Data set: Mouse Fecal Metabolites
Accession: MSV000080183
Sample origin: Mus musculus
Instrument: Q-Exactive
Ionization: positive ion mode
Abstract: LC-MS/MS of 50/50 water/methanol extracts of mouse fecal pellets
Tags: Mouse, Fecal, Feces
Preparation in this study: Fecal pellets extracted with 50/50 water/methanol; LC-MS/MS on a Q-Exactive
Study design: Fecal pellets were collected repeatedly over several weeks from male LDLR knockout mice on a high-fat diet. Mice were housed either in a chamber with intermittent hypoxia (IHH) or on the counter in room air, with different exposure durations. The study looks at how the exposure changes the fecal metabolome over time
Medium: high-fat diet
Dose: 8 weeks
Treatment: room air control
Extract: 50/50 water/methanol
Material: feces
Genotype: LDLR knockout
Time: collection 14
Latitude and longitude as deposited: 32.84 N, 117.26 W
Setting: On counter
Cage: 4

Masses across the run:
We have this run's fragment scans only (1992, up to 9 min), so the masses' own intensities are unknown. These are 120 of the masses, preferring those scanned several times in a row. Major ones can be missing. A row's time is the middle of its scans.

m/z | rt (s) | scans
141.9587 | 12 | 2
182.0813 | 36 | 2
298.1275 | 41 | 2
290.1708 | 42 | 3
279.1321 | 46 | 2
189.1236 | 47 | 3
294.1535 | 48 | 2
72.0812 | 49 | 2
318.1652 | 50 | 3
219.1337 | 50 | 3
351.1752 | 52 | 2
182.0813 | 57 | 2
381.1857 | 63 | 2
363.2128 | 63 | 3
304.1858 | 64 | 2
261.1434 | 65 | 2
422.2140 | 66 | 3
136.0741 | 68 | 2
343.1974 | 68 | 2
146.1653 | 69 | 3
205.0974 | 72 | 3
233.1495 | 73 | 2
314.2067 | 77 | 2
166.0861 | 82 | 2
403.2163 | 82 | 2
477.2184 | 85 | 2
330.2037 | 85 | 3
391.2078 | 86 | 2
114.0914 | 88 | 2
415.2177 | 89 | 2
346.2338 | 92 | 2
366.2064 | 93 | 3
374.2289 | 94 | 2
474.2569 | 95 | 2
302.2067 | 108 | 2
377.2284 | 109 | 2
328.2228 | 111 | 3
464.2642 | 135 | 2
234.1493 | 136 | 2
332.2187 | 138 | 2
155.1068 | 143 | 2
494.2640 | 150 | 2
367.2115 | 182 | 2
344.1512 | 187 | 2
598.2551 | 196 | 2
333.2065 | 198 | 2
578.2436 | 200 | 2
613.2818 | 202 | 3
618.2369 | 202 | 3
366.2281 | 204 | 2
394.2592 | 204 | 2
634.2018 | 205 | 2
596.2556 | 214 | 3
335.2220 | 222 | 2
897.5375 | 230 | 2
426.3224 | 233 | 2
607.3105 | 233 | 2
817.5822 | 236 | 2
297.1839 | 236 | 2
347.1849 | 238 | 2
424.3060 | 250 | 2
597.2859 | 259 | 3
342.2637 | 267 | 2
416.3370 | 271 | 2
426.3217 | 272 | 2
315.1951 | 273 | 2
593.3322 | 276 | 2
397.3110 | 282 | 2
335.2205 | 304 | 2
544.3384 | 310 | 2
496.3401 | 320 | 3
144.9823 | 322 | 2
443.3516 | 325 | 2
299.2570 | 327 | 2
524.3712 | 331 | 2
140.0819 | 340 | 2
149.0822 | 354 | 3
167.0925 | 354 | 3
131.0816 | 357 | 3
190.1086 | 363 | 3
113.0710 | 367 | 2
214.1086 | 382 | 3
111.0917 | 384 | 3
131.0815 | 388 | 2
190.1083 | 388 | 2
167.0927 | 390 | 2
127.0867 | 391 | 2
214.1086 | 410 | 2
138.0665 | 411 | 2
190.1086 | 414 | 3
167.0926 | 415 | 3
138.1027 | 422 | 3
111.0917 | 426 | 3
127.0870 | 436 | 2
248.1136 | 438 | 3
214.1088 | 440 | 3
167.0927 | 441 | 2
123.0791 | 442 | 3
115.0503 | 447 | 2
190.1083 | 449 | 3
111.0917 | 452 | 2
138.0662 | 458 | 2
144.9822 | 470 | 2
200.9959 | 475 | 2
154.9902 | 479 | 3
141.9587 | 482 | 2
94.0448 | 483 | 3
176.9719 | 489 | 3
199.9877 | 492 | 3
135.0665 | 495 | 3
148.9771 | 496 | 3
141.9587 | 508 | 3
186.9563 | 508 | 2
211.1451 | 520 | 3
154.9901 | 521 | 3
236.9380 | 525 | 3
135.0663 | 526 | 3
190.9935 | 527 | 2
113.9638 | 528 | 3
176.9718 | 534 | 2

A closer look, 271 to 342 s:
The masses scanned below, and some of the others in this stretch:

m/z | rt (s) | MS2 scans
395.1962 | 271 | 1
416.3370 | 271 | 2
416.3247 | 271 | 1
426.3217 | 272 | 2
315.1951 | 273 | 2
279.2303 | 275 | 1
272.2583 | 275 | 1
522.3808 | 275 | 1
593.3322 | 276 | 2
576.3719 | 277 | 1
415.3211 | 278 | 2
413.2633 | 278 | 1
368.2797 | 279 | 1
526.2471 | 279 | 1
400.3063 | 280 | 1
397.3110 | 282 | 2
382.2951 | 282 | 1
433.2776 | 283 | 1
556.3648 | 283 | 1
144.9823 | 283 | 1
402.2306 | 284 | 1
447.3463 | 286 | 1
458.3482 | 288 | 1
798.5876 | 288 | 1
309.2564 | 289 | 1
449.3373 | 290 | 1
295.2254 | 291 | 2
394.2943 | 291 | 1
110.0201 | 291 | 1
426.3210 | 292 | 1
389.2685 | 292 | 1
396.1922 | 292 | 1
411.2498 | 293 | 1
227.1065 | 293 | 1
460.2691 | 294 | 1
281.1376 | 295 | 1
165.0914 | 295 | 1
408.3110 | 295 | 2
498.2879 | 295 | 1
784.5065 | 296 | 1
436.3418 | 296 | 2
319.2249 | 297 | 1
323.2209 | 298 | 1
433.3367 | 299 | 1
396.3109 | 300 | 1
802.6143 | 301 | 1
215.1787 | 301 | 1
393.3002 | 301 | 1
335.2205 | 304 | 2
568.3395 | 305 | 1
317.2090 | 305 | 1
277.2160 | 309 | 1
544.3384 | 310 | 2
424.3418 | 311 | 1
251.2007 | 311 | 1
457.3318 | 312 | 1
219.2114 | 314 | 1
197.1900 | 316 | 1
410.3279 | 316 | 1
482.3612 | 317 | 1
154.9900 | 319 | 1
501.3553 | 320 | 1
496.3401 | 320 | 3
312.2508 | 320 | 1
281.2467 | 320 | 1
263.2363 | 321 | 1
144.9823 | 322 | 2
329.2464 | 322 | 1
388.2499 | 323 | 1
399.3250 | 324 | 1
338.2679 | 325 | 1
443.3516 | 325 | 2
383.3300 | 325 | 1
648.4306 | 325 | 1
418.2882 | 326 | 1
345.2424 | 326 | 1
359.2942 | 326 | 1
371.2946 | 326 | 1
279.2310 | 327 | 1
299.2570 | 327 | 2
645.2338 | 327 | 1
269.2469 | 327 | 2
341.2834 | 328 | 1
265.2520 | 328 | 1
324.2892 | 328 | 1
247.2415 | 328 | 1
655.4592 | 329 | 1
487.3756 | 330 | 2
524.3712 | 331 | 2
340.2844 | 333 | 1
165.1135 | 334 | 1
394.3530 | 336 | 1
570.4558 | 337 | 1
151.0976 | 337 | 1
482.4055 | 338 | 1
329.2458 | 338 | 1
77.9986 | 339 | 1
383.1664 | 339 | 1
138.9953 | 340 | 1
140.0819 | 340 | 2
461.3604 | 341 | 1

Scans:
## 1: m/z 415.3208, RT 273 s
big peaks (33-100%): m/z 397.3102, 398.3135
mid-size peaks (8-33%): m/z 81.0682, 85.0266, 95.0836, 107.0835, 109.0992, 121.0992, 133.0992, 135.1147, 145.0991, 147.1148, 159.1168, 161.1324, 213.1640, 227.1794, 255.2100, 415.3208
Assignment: The ion is C27H43O3+. This scan alone may not settle the call.

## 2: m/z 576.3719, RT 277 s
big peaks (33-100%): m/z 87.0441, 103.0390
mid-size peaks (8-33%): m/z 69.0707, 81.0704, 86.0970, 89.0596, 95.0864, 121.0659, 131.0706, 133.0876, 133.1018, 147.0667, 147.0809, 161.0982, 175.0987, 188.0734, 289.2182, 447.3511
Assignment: Likely formula C29H50O10 ([M+NH4]+, ion C29H54NO10+). This scan alone may not settle the call.
Annotated peaks:
69.0707 = C5H9+
81.0704 = C6H9+
87.0441 = C4H7O2+
89.0596 = C4H9O2+
95.0864 = C7H11+
103.0390 = C4H7O3+
131.0706 = C6H11O3+
133.1018 = C10H13+
147.0809 = C10H11O+
175.0987 = C11H13NO+•
289.2182 = C19H29O2+

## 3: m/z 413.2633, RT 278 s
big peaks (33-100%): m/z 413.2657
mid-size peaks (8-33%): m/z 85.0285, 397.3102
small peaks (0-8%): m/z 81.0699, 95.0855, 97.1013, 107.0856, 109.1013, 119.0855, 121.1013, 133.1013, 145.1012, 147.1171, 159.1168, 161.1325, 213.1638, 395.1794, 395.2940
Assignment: The ion is C24H38NaO4+.
Annotated peaks:
81.0699 = C6H9+
85.0285 = C4H5O2+
95.0855 = C7H11+
97.1013 = C7H13+
107.0856 = C8H11+
109.1013 = C8H13+
119.0855 = C9H11+
121.1013 = C9H13+
133.1013 = C10H13+
145.1012 = C11H13+
147.1171 = C11H15+
159.1168 = C12H15+
161.1325 = C12H17+
213.1638 = C16H21+
413.2657 = precursor

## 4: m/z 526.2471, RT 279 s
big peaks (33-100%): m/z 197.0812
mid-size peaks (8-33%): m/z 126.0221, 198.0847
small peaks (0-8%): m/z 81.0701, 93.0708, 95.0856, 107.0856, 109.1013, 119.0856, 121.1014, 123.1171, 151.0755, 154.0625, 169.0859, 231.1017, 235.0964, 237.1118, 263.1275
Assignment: Small ions: 123.1171 C9H15+, 95.0856 C7H11+.

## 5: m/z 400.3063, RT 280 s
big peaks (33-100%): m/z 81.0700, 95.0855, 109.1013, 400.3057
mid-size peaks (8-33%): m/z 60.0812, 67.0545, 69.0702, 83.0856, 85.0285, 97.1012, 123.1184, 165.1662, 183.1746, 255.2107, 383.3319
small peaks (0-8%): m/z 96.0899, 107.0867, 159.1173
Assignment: Ion formula probably C22H42NO5+.
Annotated peaks:
60.0812 = C3H10N+
67.0545 = C5H7+
69.0702 = C5H9+
81.0700 = C6H9+
83.0856 = C6H11+
85.0285 = C4H5O2+
95.0855 = C7H11+
97.1012 = C7H13+
109.1013 = C8H13+
159.1173 = C12H15+
183.1746 = C12H23O+
255.2107 = C19H27+
400.3057 = precursor

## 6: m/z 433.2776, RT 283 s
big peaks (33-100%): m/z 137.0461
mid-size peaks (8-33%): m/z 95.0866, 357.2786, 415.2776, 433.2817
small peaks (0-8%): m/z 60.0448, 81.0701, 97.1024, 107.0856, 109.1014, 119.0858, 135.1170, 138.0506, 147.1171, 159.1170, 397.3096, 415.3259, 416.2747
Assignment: Ion formula probably C23H37N4O4+. This scan alone may not settle the call.
Annotated peaks:
60.0448 = C2H6NO+
81.0701 = C6H9+
95.0866 = C7H11+
107.0856 = C8H11+
109.1014 = C8H13+
119.0858 = C9H11+
135.1170 = C10H15+
137.0461 = C5H5N4O+
159.1170 = C12H15+
433.2817 = precursor

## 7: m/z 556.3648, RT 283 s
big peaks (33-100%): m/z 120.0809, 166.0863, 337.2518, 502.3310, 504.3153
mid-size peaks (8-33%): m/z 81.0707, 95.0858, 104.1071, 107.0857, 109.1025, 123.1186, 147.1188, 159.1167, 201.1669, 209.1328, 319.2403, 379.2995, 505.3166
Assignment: [M+H]+ of C33H49NO6; probably Phe-CA, CC(CCC(=O)NC(Cc1ccccc1)C(=O)O)C1CCC2C3C(O)CC4CC(O)CCC4(C)C3CC(O)C12C or a near isomer.
Annotated peaks:
81.0707 = C6H9+
95.0858 = C7H11+
104.1071 = C5H14NO+
107.0857 = C8H11+
120.0809 = C8H10N+
159.1167 = C12H15+
166.0863 = C9H12NO2+
209.1328 = C16H17+
319.2403 = C24H31+
337.2518 = C24H33O+
379.2995 = C27H39O+
502.3310 = C33H44NO3+
Possible structures for C33H49NO6 [M+H]+ (probability):
Phe-CA, CC(CCC(=O)NC(Cc1ccccc1)C(=O)O)C1CCC2C3C(O)CC4CC(O)CCC4(C)C3CC(O)C12C: 0.11
something else: 0.89

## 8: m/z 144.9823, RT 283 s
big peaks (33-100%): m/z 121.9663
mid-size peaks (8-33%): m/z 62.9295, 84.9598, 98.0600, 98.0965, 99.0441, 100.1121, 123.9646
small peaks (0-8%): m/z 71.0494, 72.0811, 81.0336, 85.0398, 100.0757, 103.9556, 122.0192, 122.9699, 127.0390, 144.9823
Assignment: Reads as inorganic or metal-containing ion. This scan alone may not settle the call.

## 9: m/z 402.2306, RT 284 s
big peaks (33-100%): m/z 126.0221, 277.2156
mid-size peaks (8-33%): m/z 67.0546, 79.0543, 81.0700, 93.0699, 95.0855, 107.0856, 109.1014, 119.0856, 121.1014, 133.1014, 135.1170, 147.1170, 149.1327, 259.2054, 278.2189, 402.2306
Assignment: A weak lead: FA 18:3;O amide of taurine, C20H35NO5S, [M+H]+.
Annotated peaks:
67.0546 = C5H7+
79.0543 = C6H7+
81.0700 = C6H9+
93.0699 = C7H9+
95.0855 = C7H11+
107.0856 = C8H11+
109.1014 = C8H13+
119.0856 = C9H11+
121.1014 = C9H13+
126.0221 = C2H8NO3S+
133.1014 = C10H13+
135.1170 = C10H15+
147.1170 = C11H15+
149.1327 = C11H17+
259.2054 = C18H27O+
277.2156 = C18H29O2+
402.2306 = precursor

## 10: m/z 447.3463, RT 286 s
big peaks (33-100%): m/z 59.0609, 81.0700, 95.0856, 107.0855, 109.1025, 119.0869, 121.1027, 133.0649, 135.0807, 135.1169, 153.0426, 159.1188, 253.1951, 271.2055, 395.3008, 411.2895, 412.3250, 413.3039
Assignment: Small ions: 135.1169 C10H15+, 107.0855 C8H11+, 95.0856 C7H11+, 81.0700 C6H9+, 59.0609 C2H7N2+.

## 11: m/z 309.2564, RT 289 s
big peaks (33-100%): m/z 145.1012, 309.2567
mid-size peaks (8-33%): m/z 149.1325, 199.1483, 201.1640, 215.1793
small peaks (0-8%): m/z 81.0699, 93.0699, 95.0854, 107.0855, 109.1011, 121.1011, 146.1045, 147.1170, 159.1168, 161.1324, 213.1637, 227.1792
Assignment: Ion formula probably C23H33+. Possibly formed in the source.
Annotated peaks:
81.0699 = C6H9+
93.0699 = C7H9+
95.0854 = C7H11+
107.0855 = C8H11+
109.1011 = C8H13+
121.1011 = C9H13+
145.1012 = C11H13+
147.1170 = C11H15+
149.1325 = C11H17+
159.1168 = C12H15+
161.1324 = C12H17+
199.1483 = C15H19+
201.1640 = C15H21+
213.1637 = C16H21+
215.1793 = C16H23+
227.1792 = C17H23+
309.2567 = precursor

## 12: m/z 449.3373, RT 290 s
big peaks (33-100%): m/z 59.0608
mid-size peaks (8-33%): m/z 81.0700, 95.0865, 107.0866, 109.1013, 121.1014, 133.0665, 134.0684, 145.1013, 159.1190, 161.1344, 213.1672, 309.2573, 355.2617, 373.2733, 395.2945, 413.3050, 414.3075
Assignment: Ion formula probably C26H45N2O4+. Another ion of the same compound would help confirm this.
Annotated peaks:
59.0608 = C2H7N2+
81.0700 = C6H9+
95.0865 = C7H11+
107.0866 = C8H11+
109.1013 = C8H13+
121.1014 = C9H13+
145.1013 = C11H13+
309.2573 = C23H33+
355.2617 = C24H35O2+
373.2733 = C24H37O3+

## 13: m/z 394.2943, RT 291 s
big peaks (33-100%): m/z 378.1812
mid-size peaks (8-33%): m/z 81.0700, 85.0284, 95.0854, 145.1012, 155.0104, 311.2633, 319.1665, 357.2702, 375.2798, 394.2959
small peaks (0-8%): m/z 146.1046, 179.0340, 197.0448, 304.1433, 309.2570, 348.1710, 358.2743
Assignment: The ion is C23H40NO4+. This scan alone may not settle the call. Much of the strong signal is not assigned to this ion.

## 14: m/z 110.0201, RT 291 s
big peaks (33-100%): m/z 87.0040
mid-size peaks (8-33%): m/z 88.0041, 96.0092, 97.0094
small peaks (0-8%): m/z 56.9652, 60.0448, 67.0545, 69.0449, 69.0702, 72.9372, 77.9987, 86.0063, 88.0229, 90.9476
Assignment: Reads as inorganic or metal-containing ion. This scan alone may not settle the call.

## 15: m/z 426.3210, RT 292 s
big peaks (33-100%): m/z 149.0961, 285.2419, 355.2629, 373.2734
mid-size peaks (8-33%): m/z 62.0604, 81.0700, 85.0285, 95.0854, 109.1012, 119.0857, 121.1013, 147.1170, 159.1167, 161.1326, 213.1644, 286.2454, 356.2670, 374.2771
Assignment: Ion formula probably C24H44NO5+.
Annotated peaks:
81.0700 = C6H9+
85.0285 = C4H5O2+
95.0854 = C7H11+
109.1012 = C8H13+
119.0857 = C9H11+
121.1013 = C9H13+
147.1170 = C11H15+
149.0961 = C10H13O+
159.1167 = C12H15+
161.1326 = C12H17+
213.1644 = C16H21+
285.2419 = C17H33O3+
355.2629 = C24H35O2+
373.2734 = C24H37O3+

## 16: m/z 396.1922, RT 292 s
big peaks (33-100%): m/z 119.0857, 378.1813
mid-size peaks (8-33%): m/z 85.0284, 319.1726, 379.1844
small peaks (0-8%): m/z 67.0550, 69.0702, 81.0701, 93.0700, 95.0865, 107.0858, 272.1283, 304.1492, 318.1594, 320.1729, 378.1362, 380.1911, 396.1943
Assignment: Ion formula probably C22H26N3O4+.
Annotated peaks:
81.0701 = C6H9+
85.0284 = C4H5O2+
107.0858 = C8H11+
119.0857 = C9H11+
272.1283 = C16H18NO3+
318.1594 = C20H20N3O+
378.1813 = C22H24N3O3+
396.1943 = precursor

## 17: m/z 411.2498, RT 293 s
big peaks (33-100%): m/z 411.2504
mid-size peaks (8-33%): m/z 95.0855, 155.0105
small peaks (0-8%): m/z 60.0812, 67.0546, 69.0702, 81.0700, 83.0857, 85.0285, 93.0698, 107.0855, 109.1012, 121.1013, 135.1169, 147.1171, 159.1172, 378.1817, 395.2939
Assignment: Likely formula C24H36O4 ([M+Na]+, ion C24H36NaO4+). This scan alone may not settle the call.
Annotated peaks:
67.0546 = C5H7+
69.0702 = C5H9+
81.0700 = C6H9+
83.0857 = C6H11+
85.0285 = C4H5O2+
93.0698 = C7H9+
95.0855 = C7H11+
107.0855 = C8H11+
109.1012 = C8H13+
121.1013 = C9H13+
135.1169 = C10H15+
147.1171 = C11H15+
159.1172 = C12H15+
411.2504 = precursor

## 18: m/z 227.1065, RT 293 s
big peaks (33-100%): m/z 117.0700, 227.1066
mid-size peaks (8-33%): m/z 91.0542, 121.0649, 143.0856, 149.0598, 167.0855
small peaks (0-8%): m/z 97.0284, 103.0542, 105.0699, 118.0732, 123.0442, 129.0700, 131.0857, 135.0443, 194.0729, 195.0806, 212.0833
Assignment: Tentatively Pinosylvin methyl ether, COc1cc(O)cc(C=Cc2ccccc2)c1 (C15H14O2, [M+H]+). Class: Stilbenes.
Annotated peaks:
91.0542 = C7H7+
97.0284 = C5H5O2+
103.0542 = C8H7+
105.0699 = C8H9+
117.0700 = C9H9+
121.0649 = C8H9O+
123.0442 = C7H7O2+
129.0700 = C10H9+
131.0857 = C10H11+
135.0443 = C8H7O2+
143.0856 = C11H11+
149.0598 = C9H9O2+
167.0855 = C13H11+
194.0729 = C14H10O+•
195.0806 = C14H11O+
212.0833 = C14H12O2+•
227.1066 = precursor
Possible structures for C15H14O2 [M+H]+ (probability):
Pinosylvin methyl ether, COc1cc(O)cc(C=Cc2ccccc2)c1: 0.65
C=C1C(OC)=CC(=O)C1C=Cc1ccccc1: 0.04
5-methoxy-2-[(E)-2-phenylethenyl]phenol, COc1ccc(C=Cc2ccccc2)c(O)c1: 0.03
something else: 0.28

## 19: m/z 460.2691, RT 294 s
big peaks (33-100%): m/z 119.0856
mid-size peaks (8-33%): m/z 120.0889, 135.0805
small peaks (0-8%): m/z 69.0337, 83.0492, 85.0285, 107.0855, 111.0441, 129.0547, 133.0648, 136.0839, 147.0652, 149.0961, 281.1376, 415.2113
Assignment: Small ions: 119.0856 C9H11+. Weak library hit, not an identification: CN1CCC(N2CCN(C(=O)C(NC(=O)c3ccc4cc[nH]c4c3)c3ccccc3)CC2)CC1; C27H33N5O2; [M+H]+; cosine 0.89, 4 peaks.

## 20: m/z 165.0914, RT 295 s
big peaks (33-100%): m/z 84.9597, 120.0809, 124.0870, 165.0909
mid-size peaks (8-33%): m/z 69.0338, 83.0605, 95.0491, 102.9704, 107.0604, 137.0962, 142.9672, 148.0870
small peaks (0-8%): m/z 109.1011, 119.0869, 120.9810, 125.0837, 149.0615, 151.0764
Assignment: Precursor loses CO to 137.0962. Small ions: 151.0764 C9H11O2+, 120.0809 C8H10N+, 109.1011 C8H13+, 107.0604 C6H7N2+, 69.0338 C4H5O+. Often a marker: 120.0809 (phenylalanine immonium); isomers are possible.

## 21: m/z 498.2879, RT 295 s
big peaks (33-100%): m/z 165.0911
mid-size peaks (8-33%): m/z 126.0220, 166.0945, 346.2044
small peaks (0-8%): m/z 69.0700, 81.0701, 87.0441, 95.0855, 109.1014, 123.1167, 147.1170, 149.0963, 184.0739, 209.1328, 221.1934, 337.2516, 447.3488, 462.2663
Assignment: Likely formula C26H43NO6S ([M+H]+, ion C26H44NO6S+).
Annotated peaks:
87.0441 = C4H7O2+
95.0855 = C7H11+
123.1167 = C9H15+
126.0220 = C2H8NO3S+
165.0911 = C10H13O2+
337.2516 = C24H33O+
346.2044 = C17H32NO4S+
Possible structures for C26H43NO6S [M+H]+ (probability):
Cc1c(C)c2c(c(C)c1O)CCC(C)(CCCC(C)CCCC(C)C(=O)NCCS(=O)(=O)O)O2 (in silico): 0.15
something else: 0.85

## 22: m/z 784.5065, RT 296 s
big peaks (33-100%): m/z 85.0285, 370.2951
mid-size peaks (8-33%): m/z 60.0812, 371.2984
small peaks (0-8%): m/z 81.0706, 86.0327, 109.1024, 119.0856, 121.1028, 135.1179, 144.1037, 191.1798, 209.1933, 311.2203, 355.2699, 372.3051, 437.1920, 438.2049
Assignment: Small ions: 85.0285 C4H5O2+, 60.0812 C3H10N+. Often a marker: 85.0285 (the acylcarnitine marker); isomers are possible.

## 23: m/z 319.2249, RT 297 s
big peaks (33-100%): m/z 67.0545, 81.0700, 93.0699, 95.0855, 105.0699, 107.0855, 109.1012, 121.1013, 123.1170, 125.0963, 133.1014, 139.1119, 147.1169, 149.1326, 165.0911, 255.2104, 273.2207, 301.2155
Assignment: Likely formula C20H30O3 ([M+H]+, ion C20H31O3+).
Annotated peaks:
67.0545 = C5H7+
81.0700 = C6H9+
93.0699 = C7H9+
95.0855 = C7H11+
105.0699 = C8H9+
107.0855 = C8H11+
109.1012 = C8H13+
121.1013 = C9H13+
123.1170 = C9H15+
125.0963 = C8H13O+
133.1014 = C10H13+
139.1119 = C9H15O+
147.1169 = C11H15+
149.1326 = C11H17+
165.0911 = C10H13O2+
255.2104 = C19H27+
273.2207 = C19H29O+
301.2155 = C20H29O2+
Possible structures (probability):
Steviol, C=C1CC23CCC4C(C)(C(=O)O)CCCC4(C)C2CCC1(O)C3 as [M+H]+: 0.10
Isosteviol, CC12CCC3C(CCC4C(C)(C(=O)O)CCCC34C)(CC1=O)C2 as [M+H]+: 0.08
C=C1CCC2C(C)(C(=O)O)CCCC2(C)C1CCC(=CCO)CO as [M+H-H2O]+: 0.06
C=C1CCC2C(C)(C(=O)O)CCCC2(C)C1CCC1=CCOC1 as [M+H]+: 0.03
something else: 0.73

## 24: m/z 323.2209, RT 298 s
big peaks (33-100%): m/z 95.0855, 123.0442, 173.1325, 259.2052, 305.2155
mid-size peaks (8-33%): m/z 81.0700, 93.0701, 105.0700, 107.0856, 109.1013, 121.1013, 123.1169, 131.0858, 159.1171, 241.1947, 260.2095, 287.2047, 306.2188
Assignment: Likely formula C19H30O4 ([M+H]+, ion C19H31O4+).
Annotated peaks:
81.0700 = C6H9+
93.0701 = C7H9+
95.0855 = C7H11+
105.0700 = C8H9+
107.0856 = C8H11+
109.1013 = C8H13+
121.1013 = C9H13+
123.0442 = C7H7O2+
123.1169 = C9H15+
131.0858 = C10H11+
159.1171 = C12H15+
173.1325 = C13H17+
241.1947 = C18H25+
259.2052 = C18H27O+

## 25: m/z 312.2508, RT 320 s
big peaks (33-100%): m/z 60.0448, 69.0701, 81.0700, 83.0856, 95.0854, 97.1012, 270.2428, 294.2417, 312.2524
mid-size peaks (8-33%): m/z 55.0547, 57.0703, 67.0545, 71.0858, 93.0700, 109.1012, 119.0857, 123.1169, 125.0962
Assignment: The ion is C18H34NO3+.
Annotated peaks:
55.0547 = C4H7+
57.0703 = C4H9+
60.0448 = C2H6NO+
67.0545 = C5H7+
69.0701 = C5H9+
71.0858 = C5H11+
81.0700 = C6H9+
83.0856 = C6H11+
93.0700 = C7H9+
95.0854 = C7H11+
97.1012 = C7H13+
109.1012 = C8H13+
119.0857 = C9H11+
123.1169 = C9H15+
125.0962 = C8H13O+
270.2428 = C16H32NO2+
294.2417 = C18H32NO2+
312.2524 = precursor

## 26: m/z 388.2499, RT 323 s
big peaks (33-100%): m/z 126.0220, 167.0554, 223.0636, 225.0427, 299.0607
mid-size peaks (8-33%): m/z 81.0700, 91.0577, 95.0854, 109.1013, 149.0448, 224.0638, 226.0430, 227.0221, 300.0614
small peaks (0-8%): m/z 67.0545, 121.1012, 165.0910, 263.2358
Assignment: Probably FA 18:2 amide of taurine, C20H37NO4S, as [M+H]+. Much of the strong signal is not assigned to this ion.

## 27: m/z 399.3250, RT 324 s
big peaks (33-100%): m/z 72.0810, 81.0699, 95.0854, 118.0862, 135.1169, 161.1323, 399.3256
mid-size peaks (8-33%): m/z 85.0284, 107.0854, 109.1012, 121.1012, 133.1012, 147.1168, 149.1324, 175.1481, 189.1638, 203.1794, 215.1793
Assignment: The ion is C27H43O2+.
Annotated peaks:
81.0699 = C6H9+
85.0284 = C4H5O2+
95.0854 = C7H11+
107.0854 = C8H11+
109.1012 = C8H13+
121.1012 = C9H13+
133.1012 = C10H13+
135.1169 = C10H15+
147.1168 = C11H15+
149.1324 = C11H17+
161.1323 = C12H17+
175.1481 = C13H19+
189.1638 = C14H21+
203.1794 = C15H23+
215.1793 = C16H23+
399.3256 = precursor
Possible structures (probability):
3-hydroxy-5-cholestenoic acid, CC(CCCC(C)C1CCC2C3CC=C4CC(O)CCC4(C)C3CCC12C)C(=O)O as [M+H-H2O]+: 0.11
3beta,7beta-Dihydroxy-5beta-cholestan-26-oic acid, CC(CCCC(C)C1CCC2C3C(O)CC4CC(O)CCC4(C)C3CCC12C)C(=O)O as [M+H-2H2O]+: 0.08
CC(CCC(O)C(C)C(=O)O)C1CCC2C3CCC4CC(O)CCC4(C)C3CCC12C as [M+H-2H2O]+: 0.03
something else: 0.78

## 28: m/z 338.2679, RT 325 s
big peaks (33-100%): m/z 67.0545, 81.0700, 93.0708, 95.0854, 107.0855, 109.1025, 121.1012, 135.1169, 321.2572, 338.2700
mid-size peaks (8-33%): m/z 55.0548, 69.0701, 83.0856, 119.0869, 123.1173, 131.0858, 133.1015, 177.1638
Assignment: The ion is C20H36NO3+.
Annotated peaks:
55.0548 = C4H7+
67.0545 = C5H7+
69.0701 = C5H9+
81.0700 = C6H9+
83.0856 = C6H11+
93.0708 = C7H9+
95.0854 = C7H11+
107.0855 = C8H11+
121.1012 = C9H13+
123.1173 = C9H15+
131.0858 = C10H11+
133.1015 = C10H13+
135.1169 = C10H15+
177.1638 = C13H21+
338.2700 = precursor

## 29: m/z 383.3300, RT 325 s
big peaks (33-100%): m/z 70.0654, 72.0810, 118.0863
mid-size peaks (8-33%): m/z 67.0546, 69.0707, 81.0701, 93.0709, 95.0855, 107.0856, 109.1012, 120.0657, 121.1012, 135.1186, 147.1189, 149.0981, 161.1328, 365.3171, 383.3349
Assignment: Small ions: 161.1328 C12H17+, 121.1012 C9H13+, 120.0657 C4H10NO3+, 118.0863 C5H12NO2+, 109.1012 C8H13+, 107.0856 C8H11+, 95.0855 C7H11+, 93.0709 C7H9+, 81.0701 C6H9+, 72.0810 C4H10N+, 70.0654 C4H8N+, 69.0707 C5H9+, 67.0546 C5H7+. Often a marker: 70.0654 (proline immonium); isomers are possible.

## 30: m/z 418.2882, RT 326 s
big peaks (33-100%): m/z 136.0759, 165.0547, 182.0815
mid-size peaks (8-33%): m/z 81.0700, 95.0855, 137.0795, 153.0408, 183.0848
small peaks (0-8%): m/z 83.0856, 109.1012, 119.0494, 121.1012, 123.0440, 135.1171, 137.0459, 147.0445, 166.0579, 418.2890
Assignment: Small ions: 135.1171 C10H15+, 121.1012 C9H13+, 109.1012 C8H13+, 95.0855 C7H11+, 83.0856 C6H11+, 81.0700 C6H9+.

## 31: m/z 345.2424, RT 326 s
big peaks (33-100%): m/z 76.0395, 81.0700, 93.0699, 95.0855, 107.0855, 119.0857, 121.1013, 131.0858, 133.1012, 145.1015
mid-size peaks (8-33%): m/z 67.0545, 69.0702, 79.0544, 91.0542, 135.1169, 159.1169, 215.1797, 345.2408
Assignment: Ion formula probably C22H33O3+.
Annotated peaks:
67.0545 = C5H7+
69.0702 = C5H9+
79.0544 = C6H7+
81.0700 = C6H9+
91.0542 = C7H7+
93.0699 = C7H9+
95.0855 = C7H11+
107.0855 = C8H11+
119.0857 = C9H11+
121.1013 = C9H13+
131.0858 = C10H11+
133.1012 = C10H13+
135.1169 = C10H15+
145.1015 = C11H13+
159.1169 = C12H15+
215.1797 = C16H23+
345.2408 = precursor

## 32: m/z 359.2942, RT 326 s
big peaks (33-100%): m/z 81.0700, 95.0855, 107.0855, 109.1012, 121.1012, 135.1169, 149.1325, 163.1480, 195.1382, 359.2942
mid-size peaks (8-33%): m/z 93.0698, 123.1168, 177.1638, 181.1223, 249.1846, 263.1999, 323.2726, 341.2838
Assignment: Putatively Lithocholic acid (C24H40O3, [M+H-H2O]+): CC(CCC(=O)O)C1CCC2C3CCC4CC(O)CCC4(C)C3CCC12C.
Annotated peaks:
81.0700 = C6H9+
93.0698 = C7H9+
95.0855 = C7H11+
107.0855 = C8H11+
109.1012 = C8H13+
121.1012 = C9H13+
123.1168 = C9H15+
135.1169 = C10H15+
149.1325 = C11H17+
163.1480 = C12H19+
177.1638 = C13H21+
181.1223 = C11H17O2+
195.1382 = C12H19O2+
249.1846 = C16H25O2+
263.1999 = C17H27O2+
323.2726 = C24H35+
341.2838 = C24H37O+
359.2942 = precursor

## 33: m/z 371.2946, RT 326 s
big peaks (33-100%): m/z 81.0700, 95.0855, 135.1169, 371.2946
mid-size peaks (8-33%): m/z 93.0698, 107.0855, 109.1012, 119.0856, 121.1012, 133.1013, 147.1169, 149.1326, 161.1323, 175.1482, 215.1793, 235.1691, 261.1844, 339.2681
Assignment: [M+H-2H2O]+ of C25H42O4; probably Methyl Deoxycholate, COC(=O)CCC(C)C1CCC2C3CCC4CC(O)CCC4(C)C3CC(O)C12C or a near isomer. Class: Steroids and steroid derivatives.
Annotated peaks:
81.0700 = C6H9+
93.0698 = C7H9+
95.0855 = C7H11+
107.0855 = C8H11+
109.1012 = C8H13+
119.0856 = C9H11+
121.1012 = C9H13+
133.1013 = C10H13+
135.1169 = C10H15+
147.1169 = C11H15+
149.1326 = C11H17+
161.1323 = C12H17+
175.1482 = C13H19+
215.1793 = C16H23+
235.1691 = C15H23O2+
261.1844 = C17H25O2+
339.2681 = C24H35O+
371.2946 = precursor
Possible structures (probability):
Methyl Deoxycholate, COC(=O)CCC(C)C1CCC2C3CCC4CC(O)CCC4(C)C3CC(O)C12C as [M+H-2H2O]+: 0.48
COC(=O)CCC(C)C1CCC2C3C(O)CC4CC(O)CCC4(C)C3CCC12C as [M+H-2H2O]+: 0.06
COC(=O)CCC(C)C1CCC2C3CCC4C=CCCC4(C)C3CC(O)C12C as [M+H-H2O]+: 0.05
COC(=O)CCC(C)C1CCC2C3CCC4CC(O)CCC4(C)C3C(O)CC12C as [M+H-2H2O]+: 0.05
CC(CCC(=O)O)C1(C)CCC2C3C(O)CC4CC(O)CCC4(C)C3CCC21C as [M+H-2H2O]+: 0.03
something else: 0.33

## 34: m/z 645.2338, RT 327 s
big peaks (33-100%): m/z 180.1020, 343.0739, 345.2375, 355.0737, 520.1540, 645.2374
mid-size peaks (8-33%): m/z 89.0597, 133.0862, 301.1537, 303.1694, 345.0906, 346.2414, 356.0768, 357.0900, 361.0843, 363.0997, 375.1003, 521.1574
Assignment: Small ions: 89.0597 C4H9O2+. Often a marker: 89.0597 (polyethylene glycol unit); isomers are possible.

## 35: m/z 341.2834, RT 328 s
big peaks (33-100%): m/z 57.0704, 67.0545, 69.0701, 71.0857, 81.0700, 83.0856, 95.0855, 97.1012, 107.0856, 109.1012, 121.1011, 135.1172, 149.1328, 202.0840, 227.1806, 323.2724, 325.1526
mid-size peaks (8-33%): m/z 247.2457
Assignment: Appears at about the same time as scan 32, and the two masses fit one molecule, C24H40O3, as [M+H-H2O]+ there and [M+H-2H2O]+ here. That would make the ion C24H37O+.
Annotated peaks:
57.0704 = C4H9+
67.0545 = C5H7+
69.0701 = C5H9+
71.0857 = C5H11+
81.0700 = C6H9+
83.0856 = C6H11+
95.0855 = C7H11+
97.1012 = C7H13+
107.0856 = C8H11+
109.1012 = C8H13+
121.1011 = C9H13+
135.1172 = C10H15+
149.1328 = C11H17+
227.1806 = C17H23+
323.2724 = C24H35+

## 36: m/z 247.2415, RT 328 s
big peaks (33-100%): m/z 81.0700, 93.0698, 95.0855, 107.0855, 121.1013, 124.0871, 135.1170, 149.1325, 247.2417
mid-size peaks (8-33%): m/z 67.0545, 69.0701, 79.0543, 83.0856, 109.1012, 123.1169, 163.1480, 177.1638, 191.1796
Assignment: The ion is C18H31+.
Annotated peaks:
67.0545 = C5H7+
69.0701 = C5H9+
79.0543 = C6H7+
81.0700 = C6H9+
83.0856 = C6H11+
93.0698 = C7H9+
95.0855 = C7H11+
107.0855 = C8H11+
109.1012 = C8H13+
121.1013 = C9H13+
123.1169 = C9H15+
135.1170 = C10H15+
149.1325 = C11H17+
163.1480 = C12H19+
177.1638 = C13H21+
191.1796 = C14H23+
247.2417 = precursor

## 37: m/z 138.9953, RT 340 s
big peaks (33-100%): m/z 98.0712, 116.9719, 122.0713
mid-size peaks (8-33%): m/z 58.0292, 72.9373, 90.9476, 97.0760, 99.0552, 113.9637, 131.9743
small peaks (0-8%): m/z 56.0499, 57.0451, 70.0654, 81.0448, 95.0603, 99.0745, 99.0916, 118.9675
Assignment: No confident match or formula.

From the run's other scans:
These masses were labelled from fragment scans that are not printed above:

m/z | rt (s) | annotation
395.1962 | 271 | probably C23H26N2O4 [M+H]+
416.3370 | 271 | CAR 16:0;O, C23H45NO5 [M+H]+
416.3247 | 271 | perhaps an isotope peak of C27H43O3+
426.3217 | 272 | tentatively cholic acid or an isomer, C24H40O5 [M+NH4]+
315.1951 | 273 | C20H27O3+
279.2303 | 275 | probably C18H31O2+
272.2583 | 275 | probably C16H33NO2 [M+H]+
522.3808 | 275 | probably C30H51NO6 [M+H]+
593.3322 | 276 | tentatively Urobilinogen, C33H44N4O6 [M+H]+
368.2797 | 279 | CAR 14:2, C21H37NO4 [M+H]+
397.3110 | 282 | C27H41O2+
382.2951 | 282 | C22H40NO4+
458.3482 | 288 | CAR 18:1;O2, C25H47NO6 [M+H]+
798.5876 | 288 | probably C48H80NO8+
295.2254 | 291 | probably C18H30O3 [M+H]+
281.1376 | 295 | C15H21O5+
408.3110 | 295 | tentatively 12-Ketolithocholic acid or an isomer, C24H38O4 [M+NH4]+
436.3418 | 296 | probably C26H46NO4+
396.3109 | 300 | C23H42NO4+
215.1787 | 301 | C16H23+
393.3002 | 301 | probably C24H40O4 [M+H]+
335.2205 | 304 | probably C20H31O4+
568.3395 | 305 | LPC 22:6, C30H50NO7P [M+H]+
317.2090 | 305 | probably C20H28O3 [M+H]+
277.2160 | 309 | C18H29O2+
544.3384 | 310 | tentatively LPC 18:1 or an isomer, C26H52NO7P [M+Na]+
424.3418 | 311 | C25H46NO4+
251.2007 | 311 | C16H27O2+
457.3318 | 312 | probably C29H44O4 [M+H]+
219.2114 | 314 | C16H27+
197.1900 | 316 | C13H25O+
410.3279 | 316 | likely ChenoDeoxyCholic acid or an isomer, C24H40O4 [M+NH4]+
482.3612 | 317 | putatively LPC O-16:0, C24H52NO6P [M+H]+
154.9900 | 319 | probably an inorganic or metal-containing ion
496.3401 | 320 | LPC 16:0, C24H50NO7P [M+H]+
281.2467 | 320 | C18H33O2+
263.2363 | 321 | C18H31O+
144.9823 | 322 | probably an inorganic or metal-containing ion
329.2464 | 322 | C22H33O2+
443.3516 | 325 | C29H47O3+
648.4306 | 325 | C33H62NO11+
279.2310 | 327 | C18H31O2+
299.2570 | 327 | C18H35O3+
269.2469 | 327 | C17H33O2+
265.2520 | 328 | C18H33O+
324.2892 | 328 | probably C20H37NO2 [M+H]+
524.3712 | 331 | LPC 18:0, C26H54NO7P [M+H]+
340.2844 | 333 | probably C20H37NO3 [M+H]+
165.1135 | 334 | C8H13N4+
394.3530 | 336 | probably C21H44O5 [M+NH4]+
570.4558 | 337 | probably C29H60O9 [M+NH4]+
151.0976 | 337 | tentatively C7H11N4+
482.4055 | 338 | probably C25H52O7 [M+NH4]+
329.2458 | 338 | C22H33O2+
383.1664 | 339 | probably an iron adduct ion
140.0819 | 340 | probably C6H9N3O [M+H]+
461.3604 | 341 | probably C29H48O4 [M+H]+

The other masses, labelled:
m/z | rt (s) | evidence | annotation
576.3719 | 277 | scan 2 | probably C29H50O10 [M+NH4]+
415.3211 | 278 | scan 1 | probably C27H43O3+
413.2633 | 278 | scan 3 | C24H38NaO4+
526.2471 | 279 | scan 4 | unlabelled
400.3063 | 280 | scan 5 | tentatively C22H42NO5+
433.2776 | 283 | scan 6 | tentatively C23H37N4O4+
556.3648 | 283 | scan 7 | likely Phe-CA or an isomer, C33H49NO6 [M+H]+
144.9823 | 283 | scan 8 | probably an inorganic or metal-containing ion
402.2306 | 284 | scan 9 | tentatively FA 18:3;O amide of taurine, C20H35NO5S [M+H]+
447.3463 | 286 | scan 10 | unlabelled
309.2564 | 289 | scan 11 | tentatively C23H33+
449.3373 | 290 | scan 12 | tentatively C26H45N2O4+
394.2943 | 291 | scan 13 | probably C23H40NO4+ (the spectrum may be mixed)
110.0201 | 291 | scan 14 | probably an inorganic or metal-containing ion
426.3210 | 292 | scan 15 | tentatively C24H44NO5+
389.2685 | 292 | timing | probably [M+H]+ of the molecule that gives 411.2498 (C24H36O4)
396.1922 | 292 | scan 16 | tentatively C22H26N3O4+
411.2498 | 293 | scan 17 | probably C24H36O4 [M+Na]+
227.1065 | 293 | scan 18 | tentatively Pinosylvin methyl ether, C15H14O2 [M+H]+
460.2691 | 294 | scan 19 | unlabelled
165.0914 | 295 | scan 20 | unlabelled
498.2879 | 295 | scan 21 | probably C26H43NO6S [M+H]+
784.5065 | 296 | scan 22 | unlabelled
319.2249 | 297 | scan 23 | probably C20H30O3 [M+H]+
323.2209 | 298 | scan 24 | probably C19H30O4 [M+H]+
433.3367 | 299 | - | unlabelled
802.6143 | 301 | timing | probably [2M+NH4]+ of the molecule that gives 393.3002 (C24H40O4)
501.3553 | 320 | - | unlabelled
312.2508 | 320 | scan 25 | C18H34NO3+
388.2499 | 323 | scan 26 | likely FA 18:2 amide of taurine, C20H37NO4S [M+H]+ (the spectrum may be mixed)
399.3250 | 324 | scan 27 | C27H43O2+
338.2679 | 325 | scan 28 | C20H36NO3+
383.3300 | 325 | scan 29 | unlabelled
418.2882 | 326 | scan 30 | unlabelled
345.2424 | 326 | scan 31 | tentatively C22H33O3+
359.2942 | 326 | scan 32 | putatively Lithocholic acid, C24H40O3 [M+H-H2O]+
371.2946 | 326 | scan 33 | likely Methyl Deoxycholate or an isomer, C25H42O4 [M+H-2H2O]+
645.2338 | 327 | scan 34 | unlabelled
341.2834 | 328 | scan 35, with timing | probably [M+H-2H2O]+ of the molecule that gives 359.2942 (putatively Lithocholic acid)
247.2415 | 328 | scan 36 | C18H31+
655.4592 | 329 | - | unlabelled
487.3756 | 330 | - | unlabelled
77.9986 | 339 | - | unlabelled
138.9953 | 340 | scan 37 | unlabelled

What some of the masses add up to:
- At 293 s, 2 masses probably come from one molecule, C24H36O4: 411.2498 [M+Na]+ and 389.2685 [M+H]+.
- At 301 s, 2 masses probably come from one molecule, C24H40O4: 393.3002 [M+H]+ and 802.6143 [2M+NH4]+.
- At 326 s, 2 masses probably come from one molecule, putatively Lithocholic acid (C24H40O3): 359.2942 [M+H-H2O]+ and 341.2834 [M+H-2H2O]+.